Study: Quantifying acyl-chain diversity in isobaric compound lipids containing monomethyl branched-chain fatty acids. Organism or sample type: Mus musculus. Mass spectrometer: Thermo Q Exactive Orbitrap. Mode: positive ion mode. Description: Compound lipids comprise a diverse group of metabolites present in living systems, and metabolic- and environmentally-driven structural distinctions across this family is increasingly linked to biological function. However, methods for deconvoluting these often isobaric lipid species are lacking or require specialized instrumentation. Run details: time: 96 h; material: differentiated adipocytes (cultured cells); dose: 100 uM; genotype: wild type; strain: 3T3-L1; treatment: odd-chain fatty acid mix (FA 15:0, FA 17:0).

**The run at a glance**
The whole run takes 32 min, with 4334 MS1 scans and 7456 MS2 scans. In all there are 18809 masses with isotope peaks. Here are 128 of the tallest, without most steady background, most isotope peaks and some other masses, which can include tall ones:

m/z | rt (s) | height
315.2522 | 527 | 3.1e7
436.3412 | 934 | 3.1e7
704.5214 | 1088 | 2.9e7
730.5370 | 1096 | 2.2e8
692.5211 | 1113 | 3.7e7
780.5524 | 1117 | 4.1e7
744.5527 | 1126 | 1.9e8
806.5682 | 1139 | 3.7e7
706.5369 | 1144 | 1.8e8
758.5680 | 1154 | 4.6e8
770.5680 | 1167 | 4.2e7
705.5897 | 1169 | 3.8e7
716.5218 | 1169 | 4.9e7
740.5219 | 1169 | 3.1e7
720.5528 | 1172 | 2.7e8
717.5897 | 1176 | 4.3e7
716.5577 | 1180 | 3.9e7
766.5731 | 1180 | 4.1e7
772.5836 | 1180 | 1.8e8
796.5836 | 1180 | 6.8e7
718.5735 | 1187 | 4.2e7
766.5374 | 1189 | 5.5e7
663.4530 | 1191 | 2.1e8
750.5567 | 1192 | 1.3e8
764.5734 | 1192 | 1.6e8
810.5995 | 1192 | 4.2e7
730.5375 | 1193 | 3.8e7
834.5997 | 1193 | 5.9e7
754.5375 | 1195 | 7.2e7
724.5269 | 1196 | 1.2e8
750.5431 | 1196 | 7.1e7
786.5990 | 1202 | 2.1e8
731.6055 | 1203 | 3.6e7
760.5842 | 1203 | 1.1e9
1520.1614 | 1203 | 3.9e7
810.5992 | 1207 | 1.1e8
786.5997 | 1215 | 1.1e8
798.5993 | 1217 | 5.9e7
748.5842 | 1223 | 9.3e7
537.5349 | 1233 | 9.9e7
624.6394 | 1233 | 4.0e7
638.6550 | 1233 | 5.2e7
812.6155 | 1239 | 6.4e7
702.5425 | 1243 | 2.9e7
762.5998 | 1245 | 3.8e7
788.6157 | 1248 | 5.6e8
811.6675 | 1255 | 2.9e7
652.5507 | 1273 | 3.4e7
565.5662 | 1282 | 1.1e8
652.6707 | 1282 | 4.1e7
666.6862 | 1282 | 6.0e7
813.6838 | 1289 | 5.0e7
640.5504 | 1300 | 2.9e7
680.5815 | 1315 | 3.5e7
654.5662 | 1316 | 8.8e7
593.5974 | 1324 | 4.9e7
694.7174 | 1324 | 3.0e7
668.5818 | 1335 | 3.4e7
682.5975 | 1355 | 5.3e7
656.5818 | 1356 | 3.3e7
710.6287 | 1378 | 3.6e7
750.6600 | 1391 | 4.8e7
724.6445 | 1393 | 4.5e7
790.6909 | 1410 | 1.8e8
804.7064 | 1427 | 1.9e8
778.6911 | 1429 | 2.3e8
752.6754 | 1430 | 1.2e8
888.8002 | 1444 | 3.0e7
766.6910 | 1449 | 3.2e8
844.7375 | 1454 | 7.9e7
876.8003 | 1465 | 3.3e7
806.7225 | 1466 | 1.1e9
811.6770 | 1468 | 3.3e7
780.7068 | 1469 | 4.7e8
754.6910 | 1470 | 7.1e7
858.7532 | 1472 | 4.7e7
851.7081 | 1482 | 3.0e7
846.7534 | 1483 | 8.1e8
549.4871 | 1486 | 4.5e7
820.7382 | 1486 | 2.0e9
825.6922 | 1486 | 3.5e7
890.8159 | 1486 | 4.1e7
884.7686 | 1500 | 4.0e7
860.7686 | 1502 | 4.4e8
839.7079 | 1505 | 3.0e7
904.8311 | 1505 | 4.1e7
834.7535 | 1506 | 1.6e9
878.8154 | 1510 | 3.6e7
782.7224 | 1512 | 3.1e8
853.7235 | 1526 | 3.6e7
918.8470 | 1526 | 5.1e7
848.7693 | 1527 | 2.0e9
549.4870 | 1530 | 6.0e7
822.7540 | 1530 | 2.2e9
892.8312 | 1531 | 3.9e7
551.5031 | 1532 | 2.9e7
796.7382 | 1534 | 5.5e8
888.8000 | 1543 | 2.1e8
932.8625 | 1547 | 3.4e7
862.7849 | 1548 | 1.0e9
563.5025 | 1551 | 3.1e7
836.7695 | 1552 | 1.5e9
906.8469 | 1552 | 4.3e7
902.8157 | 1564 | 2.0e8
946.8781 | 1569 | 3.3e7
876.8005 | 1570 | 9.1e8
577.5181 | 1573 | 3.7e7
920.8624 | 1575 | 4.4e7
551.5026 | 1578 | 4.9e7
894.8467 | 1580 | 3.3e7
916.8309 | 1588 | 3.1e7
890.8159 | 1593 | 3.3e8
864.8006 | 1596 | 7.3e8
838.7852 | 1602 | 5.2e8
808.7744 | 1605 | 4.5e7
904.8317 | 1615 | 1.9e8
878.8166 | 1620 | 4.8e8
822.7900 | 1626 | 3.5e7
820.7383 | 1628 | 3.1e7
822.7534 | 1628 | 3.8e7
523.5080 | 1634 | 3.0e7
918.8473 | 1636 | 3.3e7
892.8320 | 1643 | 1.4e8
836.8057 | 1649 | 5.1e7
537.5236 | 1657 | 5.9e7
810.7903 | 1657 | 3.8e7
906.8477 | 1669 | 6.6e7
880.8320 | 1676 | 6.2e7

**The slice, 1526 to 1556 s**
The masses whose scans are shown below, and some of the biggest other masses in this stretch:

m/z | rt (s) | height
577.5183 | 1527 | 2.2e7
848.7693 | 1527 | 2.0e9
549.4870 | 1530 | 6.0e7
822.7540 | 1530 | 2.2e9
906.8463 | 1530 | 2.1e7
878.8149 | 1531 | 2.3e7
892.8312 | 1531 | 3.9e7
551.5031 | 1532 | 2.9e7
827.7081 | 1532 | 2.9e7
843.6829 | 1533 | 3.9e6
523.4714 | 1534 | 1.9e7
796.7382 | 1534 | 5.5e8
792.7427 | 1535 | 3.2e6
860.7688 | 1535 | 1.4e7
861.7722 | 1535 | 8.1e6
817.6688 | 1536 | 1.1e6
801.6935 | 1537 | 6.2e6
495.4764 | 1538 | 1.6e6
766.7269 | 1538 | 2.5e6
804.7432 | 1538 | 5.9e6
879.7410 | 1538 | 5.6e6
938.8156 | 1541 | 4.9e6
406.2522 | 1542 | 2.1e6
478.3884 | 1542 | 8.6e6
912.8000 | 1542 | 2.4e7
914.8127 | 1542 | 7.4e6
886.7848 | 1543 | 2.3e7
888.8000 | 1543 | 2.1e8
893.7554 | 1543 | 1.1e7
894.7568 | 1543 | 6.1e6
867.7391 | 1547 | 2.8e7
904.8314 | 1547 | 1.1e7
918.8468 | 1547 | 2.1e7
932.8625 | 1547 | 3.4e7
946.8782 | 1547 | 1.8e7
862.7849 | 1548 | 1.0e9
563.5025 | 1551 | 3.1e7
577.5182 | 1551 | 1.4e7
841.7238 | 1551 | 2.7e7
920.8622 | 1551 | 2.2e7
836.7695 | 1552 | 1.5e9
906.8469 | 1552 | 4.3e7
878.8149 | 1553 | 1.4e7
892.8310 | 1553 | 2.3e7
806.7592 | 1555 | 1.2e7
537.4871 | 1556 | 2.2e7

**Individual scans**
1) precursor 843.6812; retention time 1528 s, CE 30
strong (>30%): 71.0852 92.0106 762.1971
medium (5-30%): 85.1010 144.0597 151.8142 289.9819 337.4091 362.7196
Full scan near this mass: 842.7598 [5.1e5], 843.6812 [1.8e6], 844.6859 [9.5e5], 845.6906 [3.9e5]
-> Tentative composition C51H96KO6+.
Peak formulas, by exact mass:
  85.1010 = C6H13+
  71.0852 = C5H11+

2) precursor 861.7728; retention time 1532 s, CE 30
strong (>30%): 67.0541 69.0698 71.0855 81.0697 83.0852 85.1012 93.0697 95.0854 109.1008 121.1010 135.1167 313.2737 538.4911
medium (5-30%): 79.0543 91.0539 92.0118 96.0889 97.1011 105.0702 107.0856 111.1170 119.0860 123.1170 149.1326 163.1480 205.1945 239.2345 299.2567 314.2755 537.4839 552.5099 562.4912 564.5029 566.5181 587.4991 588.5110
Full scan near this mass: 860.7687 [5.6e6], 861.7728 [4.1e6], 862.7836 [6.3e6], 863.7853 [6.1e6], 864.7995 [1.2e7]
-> Tentative composition C54H102NO6+.

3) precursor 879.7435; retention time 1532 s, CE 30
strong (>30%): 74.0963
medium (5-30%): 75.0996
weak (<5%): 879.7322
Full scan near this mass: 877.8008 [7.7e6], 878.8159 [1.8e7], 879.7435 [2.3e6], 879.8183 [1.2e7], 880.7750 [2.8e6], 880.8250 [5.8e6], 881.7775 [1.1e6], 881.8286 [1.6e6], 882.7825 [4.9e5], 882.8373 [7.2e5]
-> The ion is C55H100NaO6+. This scan alone may not settle the call. Some main peaks are unassigned, so the spectrum may be mixed. The spectrum may be mixed.

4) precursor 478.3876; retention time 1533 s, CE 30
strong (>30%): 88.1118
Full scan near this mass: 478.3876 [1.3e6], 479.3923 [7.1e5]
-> The ion is C29H52NO4+. This scan alone may not settle the call.
Peak formulas, by exact mass:
  88.1118 = C5H14N+

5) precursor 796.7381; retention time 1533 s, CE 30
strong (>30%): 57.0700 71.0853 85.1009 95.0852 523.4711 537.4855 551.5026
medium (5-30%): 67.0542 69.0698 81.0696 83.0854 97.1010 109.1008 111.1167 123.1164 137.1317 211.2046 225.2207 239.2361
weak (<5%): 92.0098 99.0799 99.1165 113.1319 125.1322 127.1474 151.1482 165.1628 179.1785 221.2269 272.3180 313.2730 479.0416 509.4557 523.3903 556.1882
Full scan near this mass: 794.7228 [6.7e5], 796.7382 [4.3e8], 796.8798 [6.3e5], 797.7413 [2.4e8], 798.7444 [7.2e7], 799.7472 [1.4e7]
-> triacylglycerol; TG 46:0; C49H94O6; [M+NH4]+.
Peak formulas, by exact mass:
  551.5026 = C35H67O4+
  537.4855 = C34H65O4+
  523.4711 = C33H63O4+
  509.4557 = C32H61O4+
  239.2361 = C16H31O+
  225.2207 = C15H29O+
  211.2046 = C14H27O+
  137.1317 = C10H17+
  123.1164 = C9H15+
  111.1167 = C8H15+
  109.1008 = C8H13+
  97.1010 = C7H13+
  95.0852 = C7H11+
  85.1009 = C6H13+
  83.0854 = C6H11+
  81.0696 = C6H9+
  71.0853 = C5H11+
  69.0698 = C5H9+
  67.0542 = C5H7+
  57.0700 = C4H9+

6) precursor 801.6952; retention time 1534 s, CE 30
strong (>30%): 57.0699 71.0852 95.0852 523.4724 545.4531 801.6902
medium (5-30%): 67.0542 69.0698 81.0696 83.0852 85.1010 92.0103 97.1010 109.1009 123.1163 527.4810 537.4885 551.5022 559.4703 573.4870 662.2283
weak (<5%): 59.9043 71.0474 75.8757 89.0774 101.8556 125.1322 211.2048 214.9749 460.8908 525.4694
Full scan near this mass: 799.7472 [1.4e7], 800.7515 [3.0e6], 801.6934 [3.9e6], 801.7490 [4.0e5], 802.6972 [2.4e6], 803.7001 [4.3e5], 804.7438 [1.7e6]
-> Tentative composition C49H94NaO6+.
Peak formulas, by exact mass:
  801.6902 = precursor
  551.5022 = C35H67O4+
  545.4531 = C33H62NaO4+
  523.4724 = C33H63O4+
  211.2048 = C14H27O+
  125.1322 = C9H17+
  123.1163 = C9H15+
  109.1009 = C8H13+
  97.1010 = C7H13+
  95.0852 = C7H11+
  85.1010 = C6H13+
  83.0852 = C6H11+
  81.0696 = C6H9+
  71.0852 = C5H11+
  69.0698 = C5H9+
  67.0542 = C5H7+
  57.0699 = C4H9+

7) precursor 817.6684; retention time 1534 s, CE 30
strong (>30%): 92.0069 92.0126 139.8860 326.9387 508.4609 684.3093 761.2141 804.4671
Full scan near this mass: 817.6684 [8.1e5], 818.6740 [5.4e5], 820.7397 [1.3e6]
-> Tentative composition C49H94KO6+. Another ion of the same compound would help confirm this. Some main peaks are unassigned, so the spectrum may be mixed.

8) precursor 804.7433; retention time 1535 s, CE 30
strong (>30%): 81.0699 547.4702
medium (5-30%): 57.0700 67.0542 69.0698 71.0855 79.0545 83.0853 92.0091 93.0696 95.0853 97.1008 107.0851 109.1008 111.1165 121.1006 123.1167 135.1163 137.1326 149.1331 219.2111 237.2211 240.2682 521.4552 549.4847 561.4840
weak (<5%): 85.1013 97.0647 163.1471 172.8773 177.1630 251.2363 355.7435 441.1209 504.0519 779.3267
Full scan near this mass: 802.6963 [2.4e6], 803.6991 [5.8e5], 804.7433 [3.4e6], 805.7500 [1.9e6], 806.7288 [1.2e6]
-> Tentative composition C51H98NO5+.
Peak formulas, by exact mass:
  549.4847 = C35H65O4+
  547.4702 = C35H63O4+
  521.4552 = C33H61O4+
  240.2682 = C16H34N+
  237.2211 = C16H29O+
  219.2111 = C16H27+
  137.1326 = C10H17+
  135.1163 = C10H15+
  123.1167 = C9H15+
  121.1006 = C9H13+
  111.1165 = C8H15+
  109.1008 = C8H13+
  107.0851 = C8H11+
  97.1008 = C7H13+
  95.0853 = C7H11+
  93.0696 = C7H9+
  85.1013 = C6H13+
  83.0853 = C6H11+
  81.0699 = C6H9+
  79.0545 = C6H7+
  71.0855 = C5H11+
  69.0698 = C5H9+
  67.0542 = C5H7+
  57.0700 = C4H9+

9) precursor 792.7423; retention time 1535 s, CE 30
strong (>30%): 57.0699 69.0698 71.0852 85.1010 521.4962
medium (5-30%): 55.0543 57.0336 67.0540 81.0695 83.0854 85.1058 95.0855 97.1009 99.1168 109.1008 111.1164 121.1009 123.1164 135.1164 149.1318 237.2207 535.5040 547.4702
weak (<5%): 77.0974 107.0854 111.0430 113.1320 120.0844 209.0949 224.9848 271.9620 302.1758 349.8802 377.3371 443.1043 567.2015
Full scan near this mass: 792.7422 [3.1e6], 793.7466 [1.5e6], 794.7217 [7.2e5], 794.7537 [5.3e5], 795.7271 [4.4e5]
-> C50H98NO5+; most likely C50H94O5 as [M+NH4]+. No structure assigned.
Peak formulas, by exact mass:
  237.2207 = C16H29O+
  149.1318 = C11H17+
  135.1164 = C10H15+
  123.1164 = C9H15+
  121.1009 = C9H13+
  113.1320 = C8H17+
  111.1164 = C8H15+
  111.0430 = C6H7O2+
  109.1008 = C8H13+
  107.0854 = C8H11+
  99.1168 = C7H15+
  97.1009 = C7H13+
  95.0855 = C7H11+
  85.1010 = C6H13+
  83.0854 = C6H11+
  81.0695 = C6H9+
  71.0852 = C5H11+
  69.0698 = C5H9+
  67.0540 = C5H7+
  57.0699 = C4H9+
  57.0336 = C3H5O+
  55.0543 = C4H7+

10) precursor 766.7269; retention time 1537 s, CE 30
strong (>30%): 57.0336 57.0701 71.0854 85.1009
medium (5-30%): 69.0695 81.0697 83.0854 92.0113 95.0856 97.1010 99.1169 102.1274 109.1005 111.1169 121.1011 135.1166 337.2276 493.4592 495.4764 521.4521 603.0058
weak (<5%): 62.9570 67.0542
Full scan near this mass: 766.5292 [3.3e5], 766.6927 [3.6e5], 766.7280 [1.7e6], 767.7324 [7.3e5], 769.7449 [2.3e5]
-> Tentative composition C48H96NO5+.
Peak formulas, by exact mass:
  495.4764 = C32H63O3+
  493.4592 = C32H61O3+
  135.1166 = C10H15+
  121.1011 = C9H13+
  111.1169 = C8H15+
  109.1005 = C8H13+
  99.1169 = C7H15+
  97.1010 = C7H13+
  95.0856 = C7H11+
  85.1009 = C6H13+
  83.0854 = C6H11+
  81.0697 = C6H9+
  71.0854 = C5H11+
  69.0695 = C5H9+
  67.0542 = C5H7+
  57.0701 = C4H9+
  57.0336 = C3H5O+

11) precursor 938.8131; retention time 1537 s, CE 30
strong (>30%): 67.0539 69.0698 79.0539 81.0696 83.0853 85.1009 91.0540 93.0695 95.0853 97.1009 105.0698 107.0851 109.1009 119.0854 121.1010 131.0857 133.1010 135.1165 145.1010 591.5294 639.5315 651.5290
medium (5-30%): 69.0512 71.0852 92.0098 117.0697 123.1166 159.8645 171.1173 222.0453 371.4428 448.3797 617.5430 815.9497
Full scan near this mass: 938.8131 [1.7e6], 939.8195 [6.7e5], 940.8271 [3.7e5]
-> triacylglycerol; TG 57:6; C60H104O6; [M+NH4]+. Sum composition; the individual chains are not resolved.
Peak formulas, by exact mass:
  639.5315 = C42H71O4+
  171.1173 = C13H15+
  145.1010 = C11H13+
  135.1165 = C10H15+
  133.1010 = C10H13+
  131.0857 = C10H11+
  123.1166 = C9H15+
  121.1010 = C9H13+
  119.0854 = C9H11+
  117.0697 = C9H9+
  109.1009 = C8H13+
  107.0851 = C8H11+
  105.0698 = C8H9+
  97.1009 = C7H13+
  95.0853 = C7H11+
  93.0695 = C7H9+
  91.0540 = C7H7+
  85.1009 = C6H13+
  83.0853 = C6H11+
  81.0696 = C6H9+
  79.0539 = C6H7+
  71.0852 = C5H11+
  69.0698 = C5H9+
  67.0539 = C5H7+

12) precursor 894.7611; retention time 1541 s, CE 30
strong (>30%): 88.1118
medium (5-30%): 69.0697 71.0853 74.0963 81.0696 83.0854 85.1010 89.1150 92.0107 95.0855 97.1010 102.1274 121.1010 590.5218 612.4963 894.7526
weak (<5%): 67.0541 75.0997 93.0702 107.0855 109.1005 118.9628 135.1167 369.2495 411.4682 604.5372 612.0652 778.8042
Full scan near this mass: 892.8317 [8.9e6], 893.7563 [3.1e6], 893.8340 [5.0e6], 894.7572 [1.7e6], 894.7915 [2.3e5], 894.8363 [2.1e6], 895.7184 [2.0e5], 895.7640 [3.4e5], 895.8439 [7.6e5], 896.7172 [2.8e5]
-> Tentative composition C56H102NaO6+. What was isolated is the M+1 isotope of that ion. The spectrum may be mixed.

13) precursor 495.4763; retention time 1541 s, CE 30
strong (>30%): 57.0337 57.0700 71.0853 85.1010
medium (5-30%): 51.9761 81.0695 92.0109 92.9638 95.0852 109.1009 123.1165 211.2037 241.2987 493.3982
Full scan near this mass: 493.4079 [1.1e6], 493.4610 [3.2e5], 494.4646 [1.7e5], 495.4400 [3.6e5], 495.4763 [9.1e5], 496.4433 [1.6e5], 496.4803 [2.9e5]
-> Appears at about the same time as scan 10, which has this ion among its fragments, so it may be a piece formed before the scan. From this scan alone: Ion C32H63O3+; neutral C32H62O3, RDBE 2; structure open.
Peak formulas, by exact mass:
  123.1165 = C9H15+
  109.1009 = C8H13+
  95.0852 = C7H11+
  85.1010 = C6H13+
  81.0695 = C6H9+
  71.0853 = C5H11+
  57.0700 = C4H9+
  57.0337 = C3H5O+

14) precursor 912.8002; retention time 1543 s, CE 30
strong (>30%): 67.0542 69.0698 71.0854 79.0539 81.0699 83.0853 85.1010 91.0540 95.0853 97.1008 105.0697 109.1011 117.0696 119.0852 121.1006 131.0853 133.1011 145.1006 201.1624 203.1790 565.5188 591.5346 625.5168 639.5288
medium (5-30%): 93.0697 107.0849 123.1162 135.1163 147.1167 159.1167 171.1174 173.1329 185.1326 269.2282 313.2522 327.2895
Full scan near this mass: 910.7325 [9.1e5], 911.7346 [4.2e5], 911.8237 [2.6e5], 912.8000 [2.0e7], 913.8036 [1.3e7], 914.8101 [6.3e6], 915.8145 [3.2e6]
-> [M+NH4]+ of TG 55:5, C58H102O6 (rule-based lipid annotation).
Peak formulas, by exact mass:
  625.5168 = C41H69O4+
  591.5346 = C38H71O4+
  565.5188 = C36H69O4+
  327.2895 = C20H39O3+
  313.2522 = C22H33O+
  203.1790 = C15H23+
  201.1624 = C15H21+
  185.1326 = C14H17+
  173.1329 = C13H17+
  159.1167 = C12H15+
  147.1167 = C11H15+
  145.1006 = C11H13+
  135.1163 = C10H15+
  133.1011 = C10H13+
  131.0853 = C10H11+
  123.1162 = C9H15+
  121.1006 = C9H13+
  119.0852 = C9H11+
  117.0696 = C9H9+
  109.1011 = C8H13+
  107.0849 = C8H11+
  105.0697 = C8H9+
  97.1008 = C7H13+
  95.0853 = C7H11+
  93.0697 = C7H9+
  91.0540 = C7H7+
  85.1010 = C6H13+
  83.0853 = C6H11+
  81.0699 = C6H9+
  79.0539 = C6H7+
  71.0854 = C5H11+
  69.0698 = C5H9+
  67.0542 = C5H7+

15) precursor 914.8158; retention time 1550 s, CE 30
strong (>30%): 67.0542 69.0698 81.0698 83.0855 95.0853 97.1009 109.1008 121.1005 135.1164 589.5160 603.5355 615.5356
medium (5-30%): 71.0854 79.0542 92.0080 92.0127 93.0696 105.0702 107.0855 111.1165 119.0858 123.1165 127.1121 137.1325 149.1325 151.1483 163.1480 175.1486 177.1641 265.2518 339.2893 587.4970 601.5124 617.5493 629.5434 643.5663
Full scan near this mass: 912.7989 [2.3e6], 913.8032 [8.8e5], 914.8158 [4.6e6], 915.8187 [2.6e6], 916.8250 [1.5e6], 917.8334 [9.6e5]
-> The ion is C58H108NO6+.
Peak formulas, by exact mass:
  643.5663 = C42H75O4+
  617.5493 = C40H73O4+
  589.5160 = C38H69O4+
  339.2893 = C21H39O3+
  265.2518 = C18H33O+
  177.1641 = C13H21+
  175.1486 = C13H19+
  163.1480 = C12H19+
  151.1483 = C11H19+
  149.1325 = C11H17+
  137.1325 = C10H17+
  135.1164 = C10H15+
  127.1121 = C8H15O+
  123.1165 = C9H15+
  121.1005 = C9H13+
  119.0858 = C9H11+
  111.1165 = C8H15+
  109.1008 = C8H13+
  107.0855 = C8H11+
  105.0702 = C8H9+
  97.1009 = C7H13+
  95.0853 = C7H11+
  93.0696 = C7H9+
  83.0855 = C6H11+
  81.0698 = C6H9+
  79.0542 = C6H7+
  71.0854 = C5H11+
  69.0698 = C5H9+
  67.0542 = C5H7+

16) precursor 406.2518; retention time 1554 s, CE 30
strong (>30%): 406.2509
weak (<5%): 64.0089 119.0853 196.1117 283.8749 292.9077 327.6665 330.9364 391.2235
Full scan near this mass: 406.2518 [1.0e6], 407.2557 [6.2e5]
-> The ion is C30H32N+. This scan alone may not settle the call.

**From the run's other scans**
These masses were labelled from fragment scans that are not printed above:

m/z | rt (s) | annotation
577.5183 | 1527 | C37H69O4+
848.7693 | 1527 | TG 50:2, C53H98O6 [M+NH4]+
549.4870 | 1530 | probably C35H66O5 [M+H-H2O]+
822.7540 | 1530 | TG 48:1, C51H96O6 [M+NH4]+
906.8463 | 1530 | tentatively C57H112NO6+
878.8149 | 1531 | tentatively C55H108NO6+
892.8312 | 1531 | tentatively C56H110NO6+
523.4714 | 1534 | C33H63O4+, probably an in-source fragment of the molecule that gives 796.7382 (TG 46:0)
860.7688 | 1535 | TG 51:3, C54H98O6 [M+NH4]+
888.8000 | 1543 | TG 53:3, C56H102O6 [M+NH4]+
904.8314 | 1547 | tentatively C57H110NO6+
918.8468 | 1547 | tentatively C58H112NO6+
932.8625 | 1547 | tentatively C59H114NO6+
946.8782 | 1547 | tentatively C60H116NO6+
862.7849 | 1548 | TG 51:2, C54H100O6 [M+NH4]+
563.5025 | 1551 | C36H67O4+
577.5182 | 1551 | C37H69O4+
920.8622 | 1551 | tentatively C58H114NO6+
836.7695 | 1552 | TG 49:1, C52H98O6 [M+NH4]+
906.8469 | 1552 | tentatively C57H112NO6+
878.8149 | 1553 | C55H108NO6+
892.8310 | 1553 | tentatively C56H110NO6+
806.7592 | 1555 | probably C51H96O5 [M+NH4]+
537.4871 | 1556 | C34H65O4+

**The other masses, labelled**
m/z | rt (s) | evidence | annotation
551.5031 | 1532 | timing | probably an in-source fragment of the molecule that gives 796.7382 (TG 46:0)
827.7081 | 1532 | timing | probably [M+Na]+ of the molecule that gives 822.7540 (TG 48:1)
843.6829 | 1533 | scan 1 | tentatively C51H96KO6+
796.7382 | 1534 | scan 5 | TG 46:0, C49H94O6 [M+NH4]+
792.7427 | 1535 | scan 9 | probably C50H94O5 [M+NH4]+
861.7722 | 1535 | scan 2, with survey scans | probably an isotope peak of 860.7688
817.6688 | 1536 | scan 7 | tentatively C49H94KO6+ (the spectrum may be mixed)
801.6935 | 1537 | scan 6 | tentatively C49H94NaO6+
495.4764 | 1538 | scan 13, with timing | C32H63O3+, probably an in-source fragment of the molecule that gives 766.7269 (tentatively C48H96NO5+)
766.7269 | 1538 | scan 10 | tentatively C48H96NO5+
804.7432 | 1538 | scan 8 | tentatively C51H98NO5+
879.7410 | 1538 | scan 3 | probably C55H100NaO6+ (the spectrum may be mixed)
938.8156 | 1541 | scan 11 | TG 57:6, C60H104O6 [M+NH4]+
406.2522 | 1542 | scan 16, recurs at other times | probably C30H32N+ (perhaps background, or a peak's tail)
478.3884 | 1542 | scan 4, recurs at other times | probably C29H52NO4+ (perhaps background, or a peak's tail)
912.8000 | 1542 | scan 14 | TG 55:5, C58H102O6 [M+NH4]+
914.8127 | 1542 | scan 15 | C58H108NO6+
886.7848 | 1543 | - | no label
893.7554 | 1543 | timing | probably [M+Na]+ of the molecule that gives 888.8000 (TG 53:3)
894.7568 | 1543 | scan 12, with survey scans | probably an isotope peak of 893.7554
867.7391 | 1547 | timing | probably [M+Na]+ of the molecule that gives 862.7849 (TG 51:2)
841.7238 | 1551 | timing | probably [M+Na]+ of the molecule that gives 836.7695 (TG 49:1)

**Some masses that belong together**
- At 1530 s, 2 masses probably come from one molecule, TG 48:1 (C51H96O6): 822.7540 [M+NH4]+ and 827.7081 [M+Na]+.
- At 1534 s, 3 masses probably come from one molecule, TG 46:0 (C49H94O6): 796.7382 [M+NH4]+, 523.4714 fragment and 551.5031 fragment.
- At 1543 s, 2 masses probably come from one molecule, TG 53:3 (C56H102O6): 888.8000 [M+NH4]+ and 893.7554 [M+Na]+.
- At 1548 s, 2 masses probably come from one molecule, TG 51:2 (C54H100O6): 862.7849 [M+NH4]+ and 867.7391 [M+Na]+.
- At 1552 s, 2 masses probably come from one molecule, TG 49:1 (C52H98O6): 836.7695 [M+NH4]+ and 841.7238 [M+Na]+.